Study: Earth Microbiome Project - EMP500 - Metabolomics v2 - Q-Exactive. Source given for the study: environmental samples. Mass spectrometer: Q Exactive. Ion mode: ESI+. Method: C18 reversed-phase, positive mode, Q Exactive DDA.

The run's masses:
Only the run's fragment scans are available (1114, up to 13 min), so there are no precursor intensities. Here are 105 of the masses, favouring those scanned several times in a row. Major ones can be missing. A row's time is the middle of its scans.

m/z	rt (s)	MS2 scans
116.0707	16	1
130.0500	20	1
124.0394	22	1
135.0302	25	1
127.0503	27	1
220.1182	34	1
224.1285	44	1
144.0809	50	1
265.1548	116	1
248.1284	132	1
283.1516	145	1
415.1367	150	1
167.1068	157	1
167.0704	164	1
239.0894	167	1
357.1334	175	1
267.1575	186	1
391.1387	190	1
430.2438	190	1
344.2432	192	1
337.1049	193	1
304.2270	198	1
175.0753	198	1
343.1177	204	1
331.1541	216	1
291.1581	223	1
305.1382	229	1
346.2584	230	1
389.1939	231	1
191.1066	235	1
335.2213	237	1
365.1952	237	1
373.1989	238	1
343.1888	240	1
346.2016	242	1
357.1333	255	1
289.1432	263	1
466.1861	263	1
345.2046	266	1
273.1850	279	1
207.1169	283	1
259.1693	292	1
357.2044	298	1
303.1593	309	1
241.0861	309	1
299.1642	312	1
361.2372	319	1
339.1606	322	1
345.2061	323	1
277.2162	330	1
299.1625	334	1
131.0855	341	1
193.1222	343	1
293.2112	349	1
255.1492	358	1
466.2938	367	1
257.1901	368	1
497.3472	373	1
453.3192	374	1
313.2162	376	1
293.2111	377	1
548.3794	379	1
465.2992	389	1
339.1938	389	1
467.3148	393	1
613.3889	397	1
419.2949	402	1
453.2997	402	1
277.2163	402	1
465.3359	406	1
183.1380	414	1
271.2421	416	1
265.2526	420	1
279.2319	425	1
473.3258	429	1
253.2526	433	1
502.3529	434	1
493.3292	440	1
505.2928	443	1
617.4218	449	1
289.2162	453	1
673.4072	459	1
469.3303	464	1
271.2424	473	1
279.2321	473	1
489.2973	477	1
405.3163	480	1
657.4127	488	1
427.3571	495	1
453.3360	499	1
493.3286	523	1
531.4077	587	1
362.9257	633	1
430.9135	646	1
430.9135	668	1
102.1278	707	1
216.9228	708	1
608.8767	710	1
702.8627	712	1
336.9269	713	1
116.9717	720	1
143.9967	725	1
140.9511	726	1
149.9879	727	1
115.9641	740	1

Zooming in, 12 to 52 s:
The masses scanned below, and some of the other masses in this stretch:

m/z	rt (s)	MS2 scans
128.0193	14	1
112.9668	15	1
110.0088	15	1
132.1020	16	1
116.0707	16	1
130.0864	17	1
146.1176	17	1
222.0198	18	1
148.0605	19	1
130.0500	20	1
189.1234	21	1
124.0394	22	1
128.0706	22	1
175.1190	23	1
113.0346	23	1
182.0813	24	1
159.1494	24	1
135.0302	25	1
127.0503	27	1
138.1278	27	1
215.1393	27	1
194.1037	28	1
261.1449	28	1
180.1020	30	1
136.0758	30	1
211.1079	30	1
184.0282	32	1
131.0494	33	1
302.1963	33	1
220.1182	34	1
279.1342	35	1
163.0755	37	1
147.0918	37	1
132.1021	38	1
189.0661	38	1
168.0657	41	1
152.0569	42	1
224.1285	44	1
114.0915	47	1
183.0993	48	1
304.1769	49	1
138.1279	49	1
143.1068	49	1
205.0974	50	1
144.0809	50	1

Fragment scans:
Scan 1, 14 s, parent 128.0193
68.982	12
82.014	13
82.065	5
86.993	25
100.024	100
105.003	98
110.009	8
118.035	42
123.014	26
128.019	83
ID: Reads as magnesium adduct ion (MgC3H6NO3+). Confidence 0.73.

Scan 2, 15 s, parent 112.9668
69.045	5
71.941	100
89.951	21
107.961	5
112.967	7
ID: Reads as inorganic or metal-containing ion. A better scan would help confirm this. Confidence 0.78.

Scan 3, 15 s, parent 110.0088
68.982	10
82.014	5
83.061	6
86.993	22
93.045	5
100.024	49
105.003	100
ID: Reads as magnesium adduct ion (MgC3H4NO2+). Confidence 0.96.

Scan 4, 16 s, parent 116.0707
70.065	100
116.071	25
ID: C5H10NO2+; most likely C5H9NO2 as [M+H]+. No structure assigned. Confidence 0.91. Likely class: Carboxylic acids and derivatives. A better scan would help confirm this.
Peak assignments:
70.065 = C4H8N+ (loss of CH2O2)
116.071 = precursor
Chance of each structure for C5H9NO2 [M+H]+:
Proline, O=C(O)C1CCCN1: 34%
Allylglycine, C=CCC(N)C(=O)O: 3%
not listed: 63%

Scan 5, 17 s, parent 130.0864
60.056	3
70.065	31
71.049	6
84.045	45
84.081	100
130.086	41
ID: Tentatively Pipecolic acid, O=C(O)C1CCCCN1 (C6H11NO2, [M+H]+). Confidence 0.69. Likely class: Carboxylic acids and derivatives.
Peak assignments:
70.065 = C4H8N+ (loss of C2H4O2)
71.049 = C4H7O+ (loss of C2H5NO)
84.045 = C4H6NO+ (loss of C2H6O)
84.081 = C5H10N+ (loss of CH2O2)
130.086 = precursor
Chance of each structure for C6H11NO2 [M+H]+:
Pipecolic acid, O=C(O)C1CCCCN1: 69%
not listed: 31%

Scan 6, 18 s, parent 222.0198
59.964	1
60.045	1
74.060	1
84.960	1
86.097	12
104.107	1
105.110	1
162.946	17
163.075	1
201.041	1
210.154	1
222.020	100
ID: [M+K]+ of C5H13NO4S, probably choline sulfate, C[N+](C)(C)CCOS(=O)(=O)[O-]. Confidence 0.74.
Peak assignments:
74.060 = C3H8NO+ (loss of C2H5KO3S)
86.097 = C5H12N+ (loss of HKO4S)
162.946 = C2H4KO4S+ (loss of C3H9N)
222.020 = precursor
Chance of each structure for C5H13NO4S [M+K]+:
choline sulfate, C[N+](C)(C)CCOS(=O)(=O)[O-]: 74%
not listed: 26%

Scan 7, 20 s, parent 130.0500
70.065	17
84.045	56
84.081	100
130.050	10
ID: Ion formula C5H8NO3+; adduct and structure open.

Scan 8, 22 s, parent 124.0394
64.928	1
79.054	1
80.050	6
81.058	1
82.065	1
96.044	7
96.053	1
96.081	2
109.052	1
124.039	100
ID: C6H6NO2+; most likely C6H5NO2 as [M+H]+. No structure assigned. Confidence 0.79. Likely class: Pyridines and derivatives.
Peak assignments:
80.050 = C5H6N+ (loss of CO2)
96.044 = C5H6NO+ (loss of CO)
124.039 = precursor
Chance of each structure for C6H5NO2 [M+H]+:
nicotinic acid, O=C(O)c1cccnc1: 45%
Isonicotinic acid, O=C(O)c1ccncc1: 5%
not listed: 50%

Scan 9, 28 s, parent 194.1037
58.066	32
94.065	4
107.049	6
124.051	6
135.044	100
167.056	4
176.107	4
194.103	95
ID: Ion formula C8H12N5O+; adduct and structure open.

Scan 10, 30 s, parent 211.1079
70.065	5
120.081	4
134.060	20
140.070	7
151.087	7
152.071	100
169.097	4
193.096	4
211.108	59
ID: Tentatively CC(=O)NCc1c(CO)cnc(C)c1O (C10H14N2O3, [M+H]+). Confidence 0.63. Likely class: Pyridines and derivatives.
Peak assignments:
70.065 = C4H8N+ (loss of C6H7NO3)
134.060 = C8H8NO+ (loss of C2H7NO2)
140.070 = C7H10NO2+ (loss of C3H5NO)
151.087 = C8H11N2O+ (loss of C2H4O2)
152.071 = C8H10NO2+ (loss of C2H5NO)
211.108 = precursor
Chance of each structure for C10H14N2O3 [M+H]+:
CC(=O)NCc1c(CO)cnc(C)c1O: 63%
CC(=O)NCc1c(C)cc(C)n(O)c1=O: 4%
CC(=O)OCc1cnc(C)c(O)c1CN: 4%
not listed: 29%

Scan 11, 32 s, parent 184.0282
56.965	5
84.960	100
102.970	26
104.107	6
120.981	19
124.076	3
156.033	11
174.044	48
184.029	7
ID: Reads as inorganic or metal-containing ion. Confidence 0.80.

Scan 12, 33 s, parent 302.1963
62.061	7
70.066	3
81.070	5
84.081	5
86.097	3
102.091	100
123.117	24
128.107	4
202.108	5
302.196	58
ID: Tentatively CC1(C)CC(OC(=O)CCC(=O)O)CC(C)(C)N1CCO (C15H27NO5, [M+H]+). Confidence 0.64.
Peak assignments:
62.061 = C2H8NO+
81.070 = C6H9+
84.081 = C5H10N+
102.091 = C5H12NO+
123.117 = C9H15+ (loss of C6H13NO5)
202.108 = C9H16NO4+ (loss of C6H12O)
302.196 = precursor
Chance of each structure for C15H27NO5 [M+H]+:
CC1(C)CC(OC(=O)CCC(=O)O)CC(C)(C)N1CCO: 64%
CC1(C)CC(O)CC(C)(C)N1CCOC(=O)CCC(=O)O: 5%
CCON1C(C)(C)CC(OC(=O)CCC(=O)O)CC1(C)C: 4%
CC(O)N1C(C)(C)CC(OC(=O)CCC(=O)O)CC1(C)C: 3%
not listed: 24%

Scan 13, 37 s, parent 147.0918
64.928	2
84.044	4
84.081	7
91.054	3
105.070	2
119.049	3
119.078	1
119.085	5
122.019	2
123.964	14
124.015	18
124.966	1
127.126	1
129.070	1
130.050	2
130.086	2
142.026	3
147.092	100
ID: Ion formula C9H11N2+; adduct and structure open. This ion alone may not settle the call.

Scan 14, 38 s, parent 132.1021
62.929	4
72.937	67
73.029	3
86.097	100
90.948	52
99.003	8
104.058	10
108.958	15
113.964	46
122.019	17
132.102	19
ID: Tentatively Leucine, CC(C)CC(N)C(=O)O or a related isomer (C6H13NO2, [M+H]+). Some main peaks are unassigned, so the spectrum may be mixed.

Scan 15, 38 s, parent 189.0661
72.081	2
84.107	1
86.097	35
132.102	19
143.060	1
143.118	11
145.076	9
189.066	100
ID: Ion formula C10H9N2O2+; adduct and structure open. A better scan would help confirm this.

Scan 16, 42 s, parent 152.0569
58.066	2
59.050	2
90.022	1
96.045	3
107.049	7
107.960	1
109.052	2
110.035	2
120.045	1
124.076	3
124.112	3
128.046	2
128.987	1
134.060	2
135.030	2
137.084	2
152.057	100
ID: Ion formula probably C5H6N5O+.

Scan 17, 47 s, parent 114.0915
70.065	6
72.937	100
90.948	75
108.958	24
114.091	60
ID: Ion formula probably C6H12NO+. Some main peaks are unassigned, so the spectrum may be mixed.

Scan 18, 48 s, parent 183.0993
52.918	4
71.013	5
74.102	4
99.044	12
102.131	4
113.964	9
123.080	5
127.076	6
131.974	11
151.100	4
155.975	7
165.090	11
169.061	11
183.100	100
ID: Reads as inorganic or metal-containing ion. A better scan would help confirm this. Confidence 0.78.

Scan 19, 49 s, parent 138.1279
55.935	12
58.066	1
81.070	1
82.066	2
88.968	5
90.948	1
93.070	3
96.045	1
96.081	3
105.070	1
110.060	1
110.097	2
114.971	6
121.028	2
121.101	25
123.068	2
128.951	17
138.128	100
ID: Ion formula C9H16N+; adduct and structure open.

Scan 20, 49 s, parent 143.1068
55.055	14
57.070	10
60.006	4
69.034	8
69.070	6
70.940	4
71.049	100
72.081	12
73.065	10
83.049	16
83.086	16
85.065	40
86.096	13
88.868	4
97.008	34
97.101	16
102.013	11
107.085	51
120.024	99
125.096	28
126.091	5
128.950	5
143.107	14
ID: Neutral losses: H2O to 125.096, 2 H2O to 107.085, CH2O2 to 97.101, C2H4O2 to 83.086. By mass alone: 125.096 C8H13O+, 97.101 C7H13+, 86.096 C5H12N+, 85.065 C5H9O+, 83.086 C6H11+, 83.049 C5H7O+, 73.065 C4H9O+, 72.081 C4H10N+, 71.049 C4H7O+, 69.070 C5H9+, 69.034 C4H5O+, 57.070 C4H9+, 55.055 C4H7+. No confident formula. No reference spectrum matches.

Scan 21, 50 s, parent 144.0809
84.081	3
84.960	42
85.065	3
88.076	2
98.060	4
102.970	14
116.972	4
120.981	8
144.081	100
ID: Ion formula probably C10H10N+. May be an in-source fragment.

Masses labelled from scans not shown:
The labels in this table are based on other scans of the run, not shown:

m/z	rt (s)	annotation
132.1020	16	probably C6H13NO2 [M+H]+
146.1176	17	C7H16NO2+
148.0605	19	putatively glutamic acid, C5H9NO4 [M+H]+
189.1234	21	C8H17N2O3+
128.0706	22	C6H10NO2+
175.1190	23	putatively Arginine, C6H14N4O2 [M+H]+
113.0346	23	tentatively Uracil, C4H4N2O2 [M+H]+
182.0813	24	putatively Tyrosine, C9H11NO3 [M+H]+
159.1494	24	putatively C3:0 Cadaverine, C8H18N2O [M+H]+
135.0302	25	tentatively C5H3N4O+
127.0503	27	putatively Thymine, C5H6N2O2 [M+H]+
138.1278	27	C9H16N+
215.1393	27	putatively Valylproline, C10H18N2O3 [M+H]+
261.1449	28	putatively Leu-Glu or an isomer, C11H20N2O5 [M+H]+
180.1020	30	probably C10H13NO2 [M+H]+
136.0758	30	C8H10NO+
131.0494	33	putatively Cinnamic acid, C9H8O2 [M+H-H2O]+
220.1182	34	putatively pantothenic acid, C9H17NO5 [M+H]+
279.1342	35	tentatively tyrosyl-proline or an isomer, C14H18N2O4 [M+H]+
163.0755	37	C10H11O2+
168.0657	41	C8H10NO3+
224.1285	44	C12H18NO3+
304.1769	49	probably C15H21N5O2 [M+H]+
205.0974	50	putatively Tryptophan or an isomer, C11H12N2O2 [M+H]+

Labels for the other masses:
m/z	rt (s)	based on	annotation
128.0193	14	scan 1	probably a magnesium adduct ion
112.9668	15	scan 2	probably an inorganic or metal-containing ion
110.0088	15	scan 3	probably a magnesium adduct ion
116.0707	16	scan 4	probably C5H9NO2 [M+H]+
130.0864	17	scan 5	tentatively Pipecolic acid, C6H11NO2 [M+H]+
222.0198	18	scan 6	likely choline sulfate, C5H13NO4S [M+K]+
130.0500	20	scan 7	probably C5H8NO3+
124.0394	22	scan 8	probably C6H5NO2 [M+H]+
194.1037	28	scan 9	probably C8H12N5O+
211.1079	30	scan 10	tentatively CC(=O)NCc1c(CO)cnc(C)c1O, C10H14N2O3 [M+H]+
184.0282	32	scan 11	probably an inorganic or metal-containing ion
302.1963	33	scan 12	tentatively CC1(C)CC(OC(=O)CCC(=O)O)CC(C)(C)N1CCO, C15H27NO5 [M+H]+, usually a lab contaminant
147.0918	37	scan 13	probably C9H11N2+
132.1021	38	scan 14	tentatively Leucine or an isomer, C6H13NO2 [M+H]+ (the spectrum may be mixed)
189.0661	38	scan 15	probably C10H9N2O2+
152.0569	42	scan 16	tentatively C5H6N5O+
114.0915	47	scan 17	tentatively C6H12NO+ (the spectrum may be mixed)
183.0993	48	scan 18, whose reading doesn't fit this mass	unknown
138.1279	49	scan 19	probably C9H16N+
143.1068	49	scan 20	unknown
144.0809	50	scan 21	tentatively C10H10N+